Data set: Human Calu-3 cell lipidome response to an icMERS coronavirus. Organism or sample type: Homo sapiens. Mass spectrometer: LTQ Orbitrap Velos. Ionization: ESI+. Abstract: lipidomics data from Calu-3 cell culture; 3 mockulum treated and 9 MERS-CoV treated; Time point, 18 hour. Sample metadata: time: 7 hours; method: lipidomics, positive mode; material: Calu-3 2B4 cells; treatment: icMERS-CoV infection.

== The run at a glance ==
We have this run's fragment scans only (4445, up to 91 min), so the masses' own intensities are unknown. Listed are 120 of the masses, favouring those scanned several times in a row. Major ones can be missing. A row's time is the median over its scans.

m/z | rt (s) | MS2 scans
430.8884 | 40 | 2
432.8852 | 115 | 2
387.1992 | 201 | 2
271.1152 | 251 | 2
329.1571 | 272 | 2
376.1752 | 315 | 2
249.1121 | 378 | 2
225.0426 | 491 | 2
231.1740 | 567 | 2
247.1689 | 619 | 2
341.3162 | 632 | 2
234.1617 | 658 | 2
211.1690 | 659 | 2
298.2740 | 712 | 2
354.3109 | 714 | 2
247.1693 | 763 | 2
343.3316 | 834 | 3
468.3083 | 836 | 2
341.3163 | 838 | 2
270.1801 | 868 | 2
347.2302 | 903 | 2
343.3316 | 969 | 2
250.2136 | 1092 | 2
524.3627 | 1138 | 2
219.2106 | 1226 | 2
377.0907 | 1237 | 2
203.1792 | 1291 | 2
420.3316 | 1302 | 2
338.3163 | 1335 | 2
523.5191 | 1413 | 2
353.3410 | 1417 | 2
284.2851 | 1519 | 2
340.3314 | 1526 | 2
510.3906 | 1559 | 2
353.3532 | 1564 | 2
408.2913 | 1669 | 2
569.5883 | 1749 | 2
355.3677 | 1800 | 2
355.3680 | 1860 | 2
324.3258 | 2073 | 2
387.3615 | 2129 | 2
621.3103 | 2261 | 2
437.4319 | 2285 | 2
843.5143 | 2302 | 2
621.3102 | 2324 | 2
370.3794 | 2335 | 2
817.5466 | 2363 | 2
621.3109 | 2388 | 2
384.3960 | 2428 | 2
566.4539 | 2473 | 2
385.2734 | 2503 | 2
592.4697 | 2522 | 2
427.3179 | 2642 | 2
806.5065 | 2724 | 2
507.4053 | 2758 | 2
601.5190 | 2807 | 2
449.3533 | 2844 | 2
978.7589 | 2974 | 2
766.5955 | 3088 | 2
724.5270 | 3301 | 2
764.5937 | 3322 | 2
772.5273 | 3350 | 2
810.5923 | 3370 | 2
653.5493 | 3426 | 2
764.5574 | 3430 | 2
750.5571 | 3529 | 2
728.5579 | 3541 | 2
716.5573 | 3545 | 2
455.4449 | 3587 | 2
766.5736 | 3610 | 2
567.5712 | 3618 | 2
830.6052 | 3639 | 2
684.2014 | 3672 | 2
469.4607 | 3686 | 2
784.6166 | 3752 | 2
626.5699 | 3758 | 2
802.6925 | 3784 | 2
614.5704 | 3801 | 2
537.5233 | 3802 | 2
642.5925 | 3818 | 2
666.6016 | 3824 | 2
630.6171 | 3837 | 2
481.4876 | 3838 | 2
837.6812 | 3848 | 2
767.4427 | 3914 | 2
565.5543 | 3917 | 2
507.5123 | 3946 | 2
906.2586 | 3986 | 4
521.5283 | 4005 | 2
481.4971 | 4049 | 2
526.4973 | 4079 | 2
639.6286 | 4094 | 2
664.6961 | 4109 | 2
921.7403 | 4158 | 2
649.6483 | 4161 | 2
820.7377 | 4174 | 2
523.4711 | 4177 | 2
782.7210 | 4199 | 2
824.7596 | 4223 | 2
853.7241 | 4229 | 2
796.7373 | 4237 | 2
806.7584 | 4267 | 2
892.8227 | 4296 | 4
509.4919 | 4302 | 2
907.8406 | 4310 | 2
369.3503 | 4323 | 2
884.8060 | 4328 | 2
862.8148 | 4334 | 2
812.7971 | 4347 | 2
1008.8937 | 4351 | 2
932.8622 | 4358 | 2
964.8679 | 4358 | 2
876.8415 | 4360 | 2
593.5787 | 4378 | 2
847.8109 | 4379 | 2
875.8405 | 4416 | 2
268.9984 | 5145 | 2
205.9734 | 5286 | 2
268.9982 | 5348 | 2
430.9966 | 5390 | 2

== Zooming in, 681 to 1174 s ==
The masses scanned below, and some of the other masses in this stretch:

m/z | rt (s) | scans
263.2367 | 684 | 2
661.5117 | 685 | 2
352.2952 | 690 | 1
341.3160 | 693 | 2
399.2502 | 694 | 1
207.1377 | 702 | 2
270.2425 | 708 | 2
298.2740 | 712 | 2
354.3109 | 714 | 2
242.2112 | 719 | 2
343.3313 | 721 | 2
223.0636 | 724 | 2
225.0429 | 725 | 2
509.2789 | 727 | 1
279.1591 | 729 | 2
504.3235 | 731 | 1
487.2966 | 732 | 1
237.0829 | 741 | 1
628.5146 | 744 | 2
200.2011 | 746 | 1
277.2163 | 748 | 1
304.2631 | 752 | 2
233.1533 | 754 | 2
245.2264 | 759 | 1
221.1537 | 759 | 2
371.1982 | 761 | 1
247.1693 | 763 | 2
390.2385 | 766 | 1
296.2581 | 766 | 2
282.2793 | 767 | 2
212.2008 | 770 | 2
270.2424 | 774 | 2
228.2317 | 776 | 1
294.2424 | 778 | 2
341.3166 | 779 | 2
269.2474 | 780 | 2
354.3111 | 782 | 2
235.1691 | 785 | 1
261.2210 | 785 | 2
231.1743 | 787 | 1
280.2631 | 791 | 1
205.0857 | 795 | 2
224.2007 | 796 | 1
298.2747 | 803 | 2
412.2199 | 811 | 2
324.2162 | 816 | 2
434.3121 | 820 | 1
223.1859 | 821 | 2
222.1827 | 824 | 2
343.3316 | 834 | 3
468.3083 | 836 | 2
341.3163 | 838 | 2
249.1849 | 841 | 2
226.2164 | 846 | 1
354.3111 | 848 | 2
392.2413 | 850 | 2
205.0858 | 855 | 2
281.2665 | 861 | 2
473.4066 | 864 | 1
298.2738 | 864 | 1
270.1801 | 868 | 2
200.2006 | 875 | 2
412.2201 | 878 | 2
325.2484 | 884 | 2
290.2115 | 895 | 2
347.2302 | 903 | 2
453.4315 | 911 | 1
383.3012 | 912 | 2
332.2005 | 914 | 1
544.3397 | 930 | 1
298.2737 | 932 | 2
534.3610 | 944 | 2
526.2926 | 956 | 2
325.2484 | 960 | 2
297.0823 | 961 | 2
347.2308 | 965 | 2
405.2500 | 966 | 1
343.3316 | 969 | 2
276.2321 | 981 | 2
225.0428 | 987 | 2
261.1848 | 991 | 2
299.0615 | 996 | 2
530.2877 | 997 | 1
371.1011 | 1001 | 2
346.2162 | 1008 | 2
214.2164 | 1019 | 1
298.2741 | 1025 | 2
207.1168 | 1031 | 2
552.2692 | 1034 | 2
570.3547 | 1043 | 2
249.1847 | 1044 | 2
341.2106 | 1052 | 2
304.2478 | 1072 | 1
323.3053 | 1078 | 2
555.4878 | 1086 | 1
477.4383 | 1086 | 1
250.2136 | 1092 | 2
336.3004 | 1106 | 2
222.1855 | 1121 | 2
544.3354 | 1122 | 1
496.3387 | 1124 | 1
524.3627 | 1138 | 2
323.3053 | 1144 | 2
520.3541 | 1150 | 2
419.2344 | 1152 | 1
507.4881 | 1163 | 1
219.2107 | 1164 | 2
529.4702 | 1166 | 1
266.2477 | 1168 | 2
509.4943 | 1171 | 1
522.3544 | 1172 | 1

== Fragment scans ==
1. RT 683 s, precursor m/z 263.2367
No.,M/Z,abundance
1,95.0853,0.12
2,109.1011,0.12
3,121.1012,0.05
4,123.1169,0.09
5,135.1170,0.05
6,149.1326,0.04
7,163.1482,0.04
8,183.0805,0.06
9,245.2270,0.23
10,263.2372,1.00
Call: Composition C18H31O+; not identified further. Likely class: Fatty Acyls.
Peak formulas, by exact mass:
263.2372 C18H31O+ precursor
245.2270 C18H29+ loss of H2O
163.1482 C12H19+
149.1326 C11H17+
135.1170 C10H15+
123.1169 C9H15+
121.1012 C9H13+
109.1011 C8H13+
95.0853 C7H11+

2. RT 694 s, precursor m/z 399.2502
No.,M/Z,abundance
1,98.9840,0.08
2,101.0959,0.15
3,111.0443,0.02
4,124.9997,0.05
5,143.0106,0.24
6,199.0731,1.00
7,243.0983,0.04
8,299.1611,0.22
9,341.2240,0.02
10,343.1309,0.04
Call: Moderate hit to Tri(butoxyethyl)phosphate, O=P(OCCOCCCC)(OCCOCCCC)OCCOCCCC; C18H39O7P as [M+H]+. The formula is firmer than the structure. Belongs to Organic phosphoric acids and derivatives.
Peak formulas, by exact mass:
299.1611 C12H28O6P+
243.0983 C8H20O6P+
199.0731 C6H16O5P+
143.0106 C2H8O5P+
124.9997 C2H6O4P+
101.0959 C6H13O+
98.9840 H4O4P+

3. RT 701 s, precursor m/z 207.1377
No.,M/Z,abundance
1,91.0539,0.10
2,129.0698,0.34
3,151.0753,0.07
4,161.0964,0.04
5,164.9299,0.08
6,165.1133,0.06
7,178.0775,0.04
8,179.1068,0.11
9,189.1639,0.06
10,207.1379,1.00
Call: Composition C13H19O2+; not identified further.
Peak formulas, by exact mass:
207.1379 C13H19O2+ precursor
179.1068 C11H15O2+ loss of C2H4
161.0964 C11H13O+ loss of C2H6O
151.0753 C9H11O2+ loss of C4H8
129.0698 C10H9+
91.0539 C7H7+

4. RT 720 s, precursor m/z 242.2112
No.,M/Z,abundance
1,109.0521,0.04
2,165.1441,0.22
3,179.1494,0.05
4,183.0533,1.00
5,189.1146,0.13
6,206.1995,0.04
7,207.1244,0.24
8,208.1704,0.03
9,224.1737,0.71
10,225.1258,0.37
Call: Ion formula probably C14H28NO2+. This scan alone may not settle the call. Some main peaks are unassigned, so the spectrum may be mixed.

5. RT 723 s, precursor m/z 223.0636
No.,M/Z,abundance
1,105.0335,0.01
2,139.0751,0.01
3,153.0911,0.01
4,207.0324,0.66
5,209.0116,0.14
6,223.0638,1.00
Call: Likely siloxane background ion.

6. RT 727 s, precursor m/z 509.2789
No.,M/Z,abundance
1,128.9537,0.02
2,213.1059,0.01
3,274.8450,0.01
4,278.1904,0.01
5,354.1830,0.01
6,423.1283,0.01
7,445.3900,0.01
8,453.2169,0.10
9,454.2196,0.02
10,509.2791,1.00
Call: Ion C29H43NaO4P+, likely [M+Na]+ of C29H43O4P; structure open. Another ion of the same compound would help confirm this.
Peak formulas, by exact mass:
509.2791 C29H43NaO4P+ precursor
453.2169 C25H35NaO4P+ loss of C4H8

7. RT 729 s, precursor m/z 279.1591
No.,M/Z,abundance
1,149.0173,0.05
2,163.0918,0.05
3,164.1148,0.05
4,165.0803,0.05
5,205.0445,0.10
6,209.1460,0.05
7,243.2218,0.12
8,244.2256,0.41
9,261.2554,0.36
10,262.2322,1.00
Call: Composition C16H23O4+; not identified further. This scan alone may not settle the call. Some main peaks are unassigned, so the spectrum may be mixed.

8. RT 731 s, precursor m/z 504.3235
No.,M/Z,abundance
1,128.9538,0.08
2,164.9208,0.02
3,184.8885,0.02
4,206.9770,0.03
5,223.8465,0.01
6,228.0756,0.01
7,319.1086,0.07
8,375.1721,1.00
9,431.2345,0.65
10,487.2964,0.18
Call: Ion formula probably C29H47NO4P+.
Ranked candidates for C29H43O4P [M+NH4]+:
47% CC(C)(C)c1cc2c(c(C(C)(C)C)c1)OP(=O)(O)Oc1c(cc(C(C)(C)C)cc1C(C)(C)C)C2
53% not listed
Peak formulas, by exact mass:
487.2964 C29H44O4P+ loss of NH3
431.2345 C25H36O4P+ loss of C4H11N
375.1721 C21H28O4P+
319.1086 C17H20O4P+

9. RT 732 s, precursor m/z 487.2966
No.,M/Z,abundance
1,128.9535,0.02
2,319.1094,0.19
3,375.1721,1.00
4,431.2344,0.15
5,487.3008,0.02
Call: Tentatively CC(C)(C)c1cc2c(c(C(C)(C)C)c1)OP(=O)(O)Oc1c(cc(C(C)(C)C)cc1C(C)(C)C)C2 (C29H43O4P, [M+H]+).
Ranked candidates for C29H43O4P [M+H]+:
53% CC(C)(C)c1cc2c(c(C(C)(C)C)c1)OP(=O)(O)Oc1c(cc(C(C)(C)C)cc1C(C)(C)C)C2
4% CC(C)(C)c1ccc2c(C(C)(C)C)c1Cc1c(C(C)(C)C)ccc(c1C(C)(C)C)OP(=O)(O)O2
4% COP1(=O)Oc2c(cc(C(C)(C)C)cc2C(C)(C)C)-c2cc(C(C)(C)C)cc(C(C)(C)C)c2O1
4% CC(C)(C)c1cc2c(c(C(C)(C)C)c1)Cc1c(cc(C(C)(C)C)cc1C(C)(C)C)OP(=O)(O)O2
35% not listed
Peak formulas, by exact mass:
487.3008 C29H44O4P+ precursor
431.2344 C25H36O4P+ loss of C4H8
375.1721 C21H28O4P+
319.1094 C17H20O4P+

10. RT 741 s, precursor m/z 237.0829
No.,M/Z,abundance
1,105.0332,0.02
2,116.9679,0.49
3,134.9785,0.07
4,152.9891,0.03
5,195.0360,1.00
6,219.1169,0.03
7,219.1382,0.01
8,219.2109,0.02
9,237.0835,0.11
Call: Likely inorganic or metal-containing ion.

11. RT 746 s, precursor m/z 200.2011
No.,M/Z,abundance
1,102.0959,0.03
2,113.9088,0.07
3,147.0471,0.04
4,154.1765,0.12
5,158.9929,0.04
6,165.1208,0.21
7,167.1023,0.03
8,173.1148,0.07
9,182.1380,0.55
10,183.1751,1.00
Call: Ion formula probably C12H26NO+.
Peak formulas, by exact mass:
183.1751 C12H23O+ loss of NH3

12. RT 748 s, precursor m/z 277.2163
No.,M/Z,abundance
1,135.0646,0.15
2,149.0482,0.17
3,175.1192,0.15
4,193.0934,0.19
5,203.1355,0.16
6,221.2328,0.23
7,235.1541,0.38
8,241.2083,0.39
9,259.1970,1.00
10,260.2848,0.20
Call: Ion formula probably C18H29O2+. This scan alone may not settle the call. Some main peaks are unassigned, so the spectrum may be mixed.

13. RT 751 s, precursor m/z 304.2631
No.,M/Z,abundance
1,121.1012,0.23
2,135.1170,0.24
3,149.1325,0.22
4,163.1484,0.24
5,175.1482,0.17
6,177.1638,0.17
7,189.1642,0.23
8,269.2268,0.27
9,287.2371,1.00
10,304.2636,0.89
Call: Tentatively the lipid FA 20:4 amide (C20H33NO, [M+H]+).
Peak formulas, by exact mass:
304.2636 C20H34NO+ precursor
287.2371 C20H31O+ loss of NH3
269.2268 C20H29+ loss of H2O + NH3
189.1642 C14H21+
177.1638 C13H21+
175.1482 C13H19+
163.1484 C12H19+
149.1325 C11H17+
135.1170 C10H15+
121.1012 C9H13+

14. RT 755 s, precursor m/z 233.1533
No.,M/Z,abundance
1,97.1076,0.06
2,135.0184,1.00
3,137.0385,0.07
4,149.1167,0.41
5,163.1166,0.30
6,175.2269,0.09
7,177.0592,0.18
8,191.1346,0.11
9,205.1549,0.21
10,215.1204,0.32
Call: Composition C15H21O2+; not identified further. This scan alone may not settle the call. Some main peaks are unassigned, so the spectrum may be mixed.

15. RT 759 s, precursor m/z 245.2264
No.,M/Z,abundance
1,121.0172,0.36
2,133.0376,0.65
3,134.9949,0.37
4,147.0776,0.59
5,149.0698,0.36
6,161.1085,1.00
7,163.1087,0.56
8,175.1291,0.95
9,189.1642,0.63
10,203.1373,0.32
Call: Composition C18H29+; not identified further. This scan alone may not settle the call. Some main peaks are unassigned, so the spectrum may be mixed.

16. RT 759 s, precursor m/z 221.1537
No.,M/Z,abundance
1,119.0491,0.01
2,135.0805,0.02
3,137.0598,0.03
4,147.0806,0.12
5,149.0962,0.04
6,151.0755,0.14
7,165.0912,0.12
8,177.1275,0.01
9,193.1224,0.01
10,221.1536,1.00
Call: Composition C14H21O2+; not identified further. Likely class: Organooxygen compounds.
Peak formulas, by exact mass:
221.1536 C14H21O2+ precursor
193.1224 C12H17O2+ loss of C2H4
177.1275 C12H17O+ loss of C2H4O
165.0912 C10H13O2+ loss of C4H8
151.0755 C9H11O2+ loss of C5H10
149.0962 C10H13O+ loss of C4H8O
147.0806 C10H11O+ loss of C4H10O
137.0598 C8H9O2+ loss of C6H12
135.0805 C9H11O+ loss of C5H10O
119.0491 C8H7O+

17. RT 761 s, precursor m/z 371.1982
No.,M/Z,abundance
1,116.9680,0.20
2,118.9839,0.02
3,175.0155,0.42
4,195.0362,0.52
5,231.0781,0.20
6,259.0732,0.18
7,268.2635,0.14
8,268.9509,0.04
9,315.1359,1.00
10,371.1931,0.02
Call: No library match. Tentative formulas, best first: C19H32O5P+, score 0.11. Losses from the precursor: C4H8 to 315.1359.

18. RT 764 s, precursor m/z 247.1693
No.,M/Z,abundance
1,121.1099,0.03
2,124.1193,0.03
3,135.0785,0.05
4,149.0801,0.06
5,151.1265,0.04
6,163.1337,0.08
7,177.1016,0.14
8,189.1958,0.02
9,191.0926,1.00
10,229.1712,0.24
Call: Composition C16H23O2+; not identified further. This scan alone may not settle the call. Some main peaks are unassigned, so the spectrum may be mixed.

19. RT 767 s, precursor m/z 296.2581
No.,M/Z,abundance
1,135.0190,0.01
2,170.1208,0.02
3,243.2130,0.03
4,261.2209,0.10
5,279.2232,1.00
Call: Ion formula probably C18H34NO2+. Some main peaks are unassigned, so the spectrum may be mixed.

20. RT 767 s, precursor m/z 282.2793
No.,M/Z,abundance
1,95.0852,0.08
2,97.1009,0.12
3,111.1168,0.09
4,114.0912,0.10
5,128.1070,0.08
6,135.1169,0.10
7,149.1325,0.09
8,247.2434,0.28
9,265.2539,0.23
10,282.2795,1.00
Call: Composition C18H36NO+; not identified further. Likely class: Fatty Acyls.
Peak formulas, by exact mass:
282.2795 C18H36NO+ precursor
149.1325 C11H17+
135.1169 C10H15+
128.1070 C7H14NO+
114.0912 C6H12NO+
111.1168 C8H15+
97.1009 C7H13+
95.0852 C7H11+

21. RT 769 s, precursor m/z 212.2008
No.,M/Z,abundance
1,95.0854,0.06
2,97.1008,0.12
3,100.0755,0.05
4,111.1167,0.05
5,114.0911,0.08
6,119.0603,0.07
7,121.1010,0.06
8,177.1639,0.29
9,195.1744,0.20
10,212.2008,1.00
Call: Composition C13H26NO+; not identified further.
Peak formulas, by exact mass:
212.2008 C13H26NO+ precursor
195.1744 C13H23O+ loss of NH3
177.1639 C13H21+ loss of H2O + NH3
114.0911 C6H12NO+ loss of C7H14
111.1167 C8H15+
100.0755 C5H10NO+
97.1008 C7H13+
95.0854 C7H11+

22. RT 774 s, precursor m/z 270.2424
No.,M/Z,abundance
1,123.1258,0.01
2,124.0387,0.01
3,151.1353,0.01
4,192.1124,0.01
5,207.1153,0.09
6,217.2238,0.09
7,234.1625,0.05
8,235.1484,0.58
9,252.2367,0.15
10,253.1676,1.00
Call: Composition C16H32NO2+; not identified further. This scan alone may not settle the call. Some main peaks are unassigned, so the spectrum may be mixed.

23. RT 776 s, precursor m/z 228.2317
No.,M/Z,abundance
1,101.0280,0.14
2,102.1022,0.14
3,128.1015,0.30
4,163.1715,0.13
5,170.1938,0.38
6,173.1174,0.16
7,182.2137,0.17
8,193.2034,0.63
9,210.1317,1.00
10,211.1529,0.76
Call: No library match. No confident formula.

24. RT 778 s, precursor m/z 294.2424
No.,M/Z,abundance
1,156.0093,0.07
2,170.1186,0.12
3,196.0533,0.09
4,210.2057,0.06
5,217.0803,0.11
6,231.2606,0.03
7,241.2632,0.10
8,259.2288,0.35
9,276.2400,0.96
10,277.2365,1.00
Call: Ion formula probably C18H32NO2+. Some main peaks are unassigned, so the spectrum may be mixed.

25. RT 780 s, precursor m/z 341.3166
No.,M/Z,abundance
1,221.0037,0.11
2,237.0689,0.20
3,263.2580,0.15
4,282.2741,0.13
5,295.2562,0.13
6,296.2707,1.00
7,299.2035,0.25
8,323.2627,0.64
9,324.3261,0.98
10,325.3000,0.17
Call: Ion formula probably C20H41N2O2+. This scan alone may not settle the call.

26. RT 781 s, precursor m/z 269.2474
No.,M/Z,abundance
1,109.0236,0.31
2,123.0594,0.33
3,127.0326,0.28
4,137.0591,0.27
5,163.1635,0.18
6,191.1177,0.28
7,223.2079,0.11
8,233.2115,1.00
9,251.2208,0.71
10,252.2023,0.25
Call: Composition C17H33O2+; not identified further. This scan alone may not settle the call. Some main peaks are unassigned, so the spectrum may be mixed.

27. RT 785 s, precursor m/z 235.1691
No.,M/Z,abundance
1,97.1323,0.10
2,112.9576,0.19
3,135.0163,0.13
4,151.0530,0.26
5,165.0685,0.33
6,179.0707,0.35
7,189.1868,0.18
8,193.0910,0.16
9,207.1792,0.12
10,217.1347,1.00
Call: Ion formula probably C15H23O2+. Some main peaks are unassigned, so the spectrum may be mixed.

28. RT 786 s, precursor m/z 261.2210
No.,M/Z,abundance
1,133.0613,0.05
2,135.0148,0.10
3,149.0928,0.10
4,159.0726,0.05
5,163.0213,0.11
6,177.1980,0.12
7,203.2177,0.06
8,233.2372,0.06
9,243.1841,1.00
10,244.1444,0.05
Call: Composition C18H29O+; not identified further. This scan alone may not settle the call. Some main peaks are unassigned, so the spectrum may be mixed.

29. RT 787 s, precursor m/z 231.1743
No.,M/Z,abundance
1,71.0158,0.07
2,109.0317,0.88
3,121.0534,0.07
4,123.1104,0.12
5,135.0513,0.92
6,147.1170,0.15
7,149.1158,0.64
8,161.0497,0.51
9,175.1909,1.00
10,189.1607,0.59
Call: Composition C16H23O+; not identified further. This scan alone may not settle the call. Some main peaks are unassigned, so the spectrum may be mixed.

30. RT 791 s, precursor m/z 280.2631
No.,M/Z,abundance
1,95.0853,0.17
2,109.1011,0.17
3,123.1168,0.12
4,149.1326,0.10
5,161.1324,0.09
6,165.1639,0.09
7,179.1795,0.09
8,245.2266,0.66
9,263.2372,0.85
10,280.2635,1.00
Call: Ion C18H34NO+, likely [M+H]+ of C18H33NO; structure open. Likely class: Fatty Acyls.
Peak formulas, by exact mass:
280.2635 C18H34NO+ precursor
263.2372 C18H31O+ loss of NH3
245.2266 C18H29+ loss of H2O + NH3
179.1795 C13H23+
165.1639 C12H21+
149.1326 C11H17+
123.1168 C9H15+
109.1011 C8H13+
95.0853 C7H11+

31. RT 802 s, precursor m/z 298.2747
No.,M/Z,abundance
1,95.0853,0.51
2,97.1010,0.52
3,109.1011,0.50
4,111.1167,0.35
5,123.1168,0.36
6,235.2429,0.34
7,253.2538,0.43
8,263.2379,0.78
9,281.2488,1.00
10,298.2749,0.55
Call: Ion formula probably C18H36NO2+.
Peak formulas, by exact mass:
298.2749 C18H36NO2+ precursor
281.2488 C18H33O2+ loss of NH3
263.2379 C18H31O+ loss of H2O + NH3
235.2429 C17H31+ loss of CH5NO2
123.1168 C9H15+
111.1167 C8H15+
109.1011 C8H13+
97.1010 C7H13+
95.0853 C7H11+

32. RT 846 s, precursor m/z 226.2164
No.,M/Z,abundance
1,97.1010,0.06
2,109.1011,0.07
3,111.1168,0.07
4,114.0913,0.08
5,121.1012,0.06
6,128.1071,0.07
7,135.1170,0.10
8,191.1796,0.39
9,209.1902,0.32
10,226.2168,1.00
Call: Composition C14H28NO+; not identified further. Likely class: Fatty Acyls.
Peak formulas, by exact mass:
226.2168 C14H28NO+ precursor
209.1902 C14H25O+ loss of NH3
191.1796 C14H23+ loss of H2O + NH3
128.1071 C7H14NO+ loss of C7H14
121.1012 C9H13+
114.0913 C6H12NO+
111.1168 C8H15+
109.1011 C8H13+
97.1010 C7H13+

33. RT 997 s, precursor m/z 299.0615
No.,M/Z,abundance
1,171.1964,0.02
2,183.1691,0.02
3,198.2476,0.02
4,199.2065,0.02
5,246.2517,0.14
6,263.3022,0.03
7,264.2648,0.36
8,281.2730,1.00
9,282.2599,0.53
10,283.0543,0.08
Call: Ion formula probably C20H12OP+. Possibly formed in the source. Some main peaks are unassigned, so the spectrum may be mixed.

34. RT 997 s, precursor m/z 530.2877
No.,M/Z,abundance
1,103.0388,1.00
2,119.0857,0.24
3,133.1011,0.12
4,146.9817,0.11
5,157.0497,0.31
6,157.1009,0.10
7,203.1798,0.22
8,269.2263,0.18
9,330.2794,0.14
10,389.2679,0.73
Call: Ion C26H45NO8P+, likely [M+H]+ of C26H44NO8P; structure open. Likely class: Glycerophospholipids.
Ranked candidates for C26H44NO8P [M+H]+:
7% CCCCCC=CCC=CCC=CCC=CCCCC(=O)OCC(COP(=O)(O)OCCN)OC=O (in silico)
6% CCCCCC=CCC=CCC=CCC=CCCCC(=O)OC(COC=O)COP(=O)(O)OCCN (in silico)
87% not listed
Peak formulas, by exact mass:
389.2679 C24H37O4+
330.2794 C22H36NO+
269.2263 C20H29+
203.1798 C15H23+
157.1009 C12H13+
157.0497 C7H9O4+
133.1011 C10H13+
119.0857 C9H11+
103.0388 C4H7O3+

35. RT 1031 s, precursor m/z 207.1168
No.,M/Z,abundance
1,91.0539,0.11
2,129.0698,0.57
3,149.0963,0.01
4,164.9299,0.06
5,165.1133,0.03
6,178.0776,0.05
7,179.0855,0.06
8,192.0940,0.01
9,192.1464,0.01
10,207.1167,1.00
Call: Composition C16H15+; not identified further.
Peak formulas, by exact mass:
207.1167 C16H15+ precursor
179.0855 C14H11+ loss of C2H4
129.0698 C10H9+ loss of C6H6
91.0539 C7H7+

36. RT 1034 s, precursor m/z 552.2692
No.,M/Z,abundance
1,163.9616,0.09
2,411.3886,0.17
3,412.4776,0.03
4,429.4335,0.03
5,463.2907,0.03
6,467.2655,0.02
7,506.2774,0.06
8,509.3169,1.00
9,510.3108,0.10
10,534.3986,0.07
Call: Composition C26H44NNaO8P+; not identified further. This scan alone may not settle the call. Some main peaks are unassigned, so the spectrum may be mixed.

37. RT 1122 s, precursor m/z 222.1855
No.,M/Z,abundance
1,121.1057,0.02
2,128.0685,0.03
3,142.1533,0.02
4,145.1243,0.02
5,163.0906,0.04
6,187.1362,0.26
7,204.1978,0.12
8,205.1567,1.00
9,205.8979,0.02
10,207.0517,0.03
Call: Composition C14H24NO+; not identified further. This scan alone may not settle the call.

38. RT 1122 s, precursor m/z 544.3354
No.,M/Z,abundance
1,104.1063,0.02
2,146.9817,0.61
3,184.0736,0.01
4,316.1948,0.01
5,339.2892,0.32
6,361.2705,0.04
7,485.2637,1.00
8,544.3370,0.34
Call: Ion C26H52NNaO7P+, likely [M+Na]+ of C26H52NO7P; structure open. Likely class: Glycerophospholipids.
Peak formulas, by exact mass:
544.3370 C26H52NNaO7P+ precursor
485.2637 C23H43NaO7P+ loss of C3H9N
361.2705 C21H38NaO3+
339.2892 C21H39O3+
146.9817 C2H5NaO4P+

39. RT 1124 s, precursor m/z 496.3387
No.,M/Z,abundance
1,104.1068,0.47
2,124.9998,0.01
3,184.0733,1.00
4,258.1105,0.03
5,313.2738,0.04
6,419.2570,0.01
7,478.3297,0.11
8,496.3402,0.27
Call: lysophosphatidylcholine; LPC 16:0; C24H50NO7P; [M+H]+.
Peak formulas, by exact mass:
496.3402 C24H51NO7P+ precursor
478.3297 C24H49NO6P+ loss of H2O
313.2738 C19H37O3+
184.0733 C5H15NO4P+
104.1068 C5H14NO+

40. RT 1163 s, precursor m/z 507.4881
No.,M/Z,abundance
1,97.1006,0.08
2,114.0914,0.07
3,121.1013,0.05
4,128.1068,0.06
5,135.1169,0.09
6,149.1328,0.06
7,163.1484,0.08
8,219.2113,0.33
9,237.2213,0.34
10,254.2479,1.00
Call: Composition C32H63N2O2+; not identified further.
Peak formulas, by exact mass:
254.2479 C16H32NO+
237.2213 C16H29O+
219.2113 C16H27+
163.1484 C12H19+
149.1328 C11H17+
135.1169 C10H15+
128.1068 C7H14NO+
121.1013 C9H13+
114.0914 C6H12NO+
97.1006 C7H13+

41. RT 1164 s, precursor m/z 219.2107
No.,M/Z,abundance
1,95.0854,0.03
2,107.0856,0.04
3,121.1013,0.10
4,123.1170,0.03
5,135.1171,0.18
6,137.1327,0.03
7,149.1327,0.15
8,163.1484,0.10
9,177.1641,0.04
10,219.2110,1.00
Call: Composition C16H27+; not identified further.
Peak formulas, by exact mass:
219.2110 C16H27+ precursor
177.1641 C13H21+ loss of C3H6
163.1484 C12H19+ loss of C4H8
149.1327 C11H17+ loss of C5H10
137.1327 C10H17+ loss of C6H10
135.1171 C10H15+ loss of C6H12
123.1170 C9H15+ loss of C7H12
121.1013 C9H13+ loss of C7H14
107.0856 C8H11+
95.0854 C7H11+

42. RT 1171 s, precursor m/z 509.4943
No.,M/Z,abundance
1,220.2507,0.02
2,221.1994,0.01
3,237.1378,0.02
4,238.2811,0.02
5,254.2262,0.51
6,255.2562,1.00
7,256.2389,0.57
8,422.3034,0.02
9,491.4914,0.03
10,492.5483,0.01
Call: Ion formula probably C32H63N2O2+. What was isolated is the M+2 isotope of that ion.

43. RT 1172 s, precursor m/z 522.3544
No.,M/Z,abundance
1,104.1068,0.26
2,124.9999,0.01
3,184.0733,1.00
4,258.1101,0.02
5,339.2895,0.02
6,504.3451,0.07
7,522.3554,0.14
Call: Fragments are those of a lysophosphatidylcholine. Mass fits LPC 18:1, C26H52NO7P, as [M+H]+.
Peak formulas, by exact mass:
522.3554 C26H53NO7P+ precursor
504.3451 C26H51NO6P+ loss of H2O
184.0733 C5H15NO4P+
104.1068 C5H14NO+

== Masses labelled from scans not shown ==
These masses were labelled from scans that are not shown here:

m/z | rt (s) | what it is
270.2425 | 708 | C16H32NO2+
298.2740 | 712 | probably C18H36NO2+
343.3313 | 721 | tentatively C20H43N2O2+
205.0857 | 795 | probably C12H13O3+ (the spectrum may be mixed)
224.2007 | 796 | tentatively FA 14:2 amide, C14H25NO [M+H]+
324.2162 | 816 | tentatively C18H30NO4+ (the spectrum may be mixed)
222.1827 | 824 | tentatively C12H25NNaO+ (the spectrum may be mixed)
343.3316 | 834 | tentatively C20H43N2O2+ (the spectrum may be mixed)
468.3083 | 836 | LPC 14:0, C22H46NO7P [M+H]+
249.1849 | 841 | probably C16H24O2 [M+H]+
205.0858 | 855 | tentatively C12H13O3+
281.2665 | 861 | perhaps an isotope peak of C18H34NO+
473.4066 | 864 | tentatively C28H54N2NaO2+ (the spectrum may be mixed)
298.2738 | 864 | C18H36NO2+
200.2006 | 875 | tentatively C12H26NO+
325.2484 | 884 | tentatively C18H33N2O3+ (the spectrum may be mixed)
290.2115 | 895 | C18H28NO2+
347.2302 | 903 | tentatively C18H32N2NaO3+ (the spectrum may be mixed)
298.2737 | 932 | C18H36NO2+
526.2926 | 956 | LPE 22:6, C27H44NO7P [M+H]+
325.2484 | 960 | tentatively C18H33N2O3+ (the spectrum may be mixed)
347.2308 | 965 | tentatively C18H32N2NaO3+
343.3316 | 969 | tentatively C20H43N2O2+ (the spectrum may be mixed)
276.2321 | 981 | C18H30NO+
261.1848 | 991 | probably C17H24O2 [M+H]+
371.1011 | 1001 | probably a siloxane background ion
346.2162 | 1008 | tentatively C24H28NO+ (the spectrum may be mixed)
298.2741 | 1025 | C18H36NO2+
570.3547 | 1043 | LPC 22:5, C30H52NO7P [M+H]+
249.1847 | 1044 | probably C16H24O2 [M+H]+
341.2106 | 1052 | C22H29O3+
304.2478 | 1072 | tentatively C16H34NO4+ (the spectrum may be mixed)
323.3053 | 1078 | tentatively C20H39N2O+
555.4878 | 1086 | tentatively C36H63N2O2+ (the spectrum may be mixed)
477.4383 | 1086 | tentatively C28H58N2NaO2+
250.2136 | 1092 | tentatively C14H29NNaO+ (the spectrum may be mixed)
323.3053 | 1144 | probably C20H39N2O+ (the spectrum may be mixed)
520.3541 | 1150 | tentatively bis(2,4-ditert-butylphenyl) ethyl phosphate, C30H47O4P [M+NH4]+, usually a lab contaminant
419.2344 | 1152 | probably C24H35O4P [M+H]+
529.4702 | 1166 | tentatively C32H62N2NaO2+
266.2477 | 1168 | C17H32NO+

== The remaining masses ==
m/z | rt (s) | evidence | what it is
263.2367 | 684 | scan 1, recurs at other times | C18H31O+ (perhaps background, or a peak's tail)
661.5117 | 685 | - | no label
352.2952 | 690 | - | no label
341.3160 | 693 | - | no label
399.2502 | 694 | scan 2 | tentatively Tri(butoxyethyl)phosphate or an isomer, C18H39O7P [M+H]+, usually a lab contaminant
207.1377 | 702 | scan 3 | C13H19O2+
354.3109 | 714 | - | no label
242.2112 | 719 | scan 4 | tentatively C14H28NO2+ (the spectrum may be mixed)
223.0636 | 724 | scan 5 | probably a siloxane background ion
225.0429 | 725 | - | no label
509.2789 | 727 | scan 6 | probably C29H43O4P [M+Na]+
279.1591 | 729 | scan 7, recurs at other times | probably C16H23O4+ (the spectrum may be mixed) (perhaps background, or a peak's tail)
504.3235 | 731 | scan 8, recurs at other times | tentatively C29H47NO4P+ (perhaps background, or a peak's tail)
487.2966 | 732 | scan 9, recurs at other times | tentatively CC(C)(C)c1cc2c(c(C(C)(C)C)c1)OP(=O)(O)Oc1c(cc(C(C)(C)C)cc1C(C)(C)C)C2, C29H43O4P [M+H]+, usually a lab contaminant (perhaps background, or a peak's tail)
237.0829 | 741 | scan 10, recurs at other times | probably an inorganic or metal-containing ion (perhaps background, or a peak's tail)
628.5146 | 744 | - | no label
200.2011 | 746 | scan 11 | tentatively C12H26NO+
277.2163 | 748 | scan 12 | tentatively C18H29O2+ (the spectrum may be mixed)
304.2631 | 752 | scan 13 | tentatively FA 20:4 amide, C20H33NO [M+H]+
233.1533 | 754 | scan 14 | probably C15H21O2+ (the spectrum may be mixed)
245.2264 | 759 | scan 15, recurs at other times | probably C18H29+ (the spectrum may be mixed) (perhaps background, or a peak's tail)
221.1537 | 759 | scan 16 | C14H21O2+
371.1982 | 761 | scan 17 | no label
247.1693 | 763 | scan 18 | probably C16H23O2+ (the spectrum may be mixed)
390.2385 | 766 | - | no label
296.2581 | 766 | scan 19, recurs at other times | tentatively C18H34NO2+ (the spectrum may be mixed) (perhaps background, or a peak's tail)
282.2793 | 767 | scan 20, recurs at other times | C18H36NO+ (perhaps background, or a peak's tail)
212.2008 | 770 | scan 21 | C13H26NO+
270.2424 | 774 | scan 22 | probably C16H32NO2+ (the spectrum may be mixed)
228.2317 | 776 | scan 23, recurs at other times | no label (perhaps background, or a peak's tail)
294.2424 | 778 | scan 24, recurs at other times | tentatively C18H32NO2+ (the spectrum may be mixed) (perhaps background, or a peak's tail)
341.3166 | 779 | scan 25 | tentatively C20H41N2O2+
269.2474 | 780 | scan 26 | probably C17H33O2+ (the spectrum may be mixed)
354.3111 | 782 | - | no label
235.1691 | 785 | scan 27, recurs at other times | tentatively C15H23O2+ (the spectrum may be mixed) (perhaps background, or a peak's tail)
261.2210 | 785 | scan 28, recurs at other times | probably C18H29O+ (the spectrum may be mixed) (perhaps background, or a peak's tail)
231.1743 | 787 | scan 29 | probably C16H23O+ (the spectrum may be mixed)
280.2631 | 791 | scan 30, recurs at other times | probably C18H33NO [M+H]+ (perhaps background, or a peak's tail)
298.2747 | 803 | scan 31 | tentatively C18H36NO2+
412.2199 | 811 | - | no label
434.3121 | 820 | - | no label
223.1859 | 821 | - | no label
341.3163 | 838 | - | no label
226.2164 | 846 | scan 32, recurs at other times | C14H28NO+ (perhaps background, or a peak's tail)
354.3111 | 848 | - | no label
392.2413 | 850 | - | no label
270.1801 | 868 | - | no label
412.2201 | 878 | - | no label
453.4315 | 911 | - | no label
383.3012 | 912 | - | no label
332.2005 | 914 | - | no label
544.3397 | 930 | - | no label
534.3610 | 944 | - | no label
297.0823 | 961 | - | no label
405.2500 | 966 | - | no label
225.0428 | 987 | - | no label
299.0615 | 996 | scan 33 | tentatively C20H12OP+ (the spectrum may be mixed)
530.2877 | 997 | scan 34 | probably C26H44NO8P [M+H]+
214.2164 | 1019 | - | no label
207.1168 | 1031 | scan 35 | C16H15+
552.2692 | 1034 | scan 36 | probably C26H44NNaO8P+ (the spectrum may be mixed)
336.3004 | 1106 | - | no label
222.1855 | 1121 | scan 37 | probably C14H24NO+
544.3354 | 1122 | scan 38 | probably C26H52NO7P [M+Na]+
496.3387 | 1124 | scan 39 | LPC 16:0, C24H50NO7P [M+H]+
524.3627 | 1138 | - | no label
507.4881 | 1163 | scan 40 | C32H63N2O2+
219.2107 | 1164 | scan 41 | C16H27+
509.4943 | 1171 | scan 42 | perhaps an isotope peak of C32H63N2O2+
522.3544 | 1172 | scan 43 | LPC 18:1, C26H52NO7P [M+H]+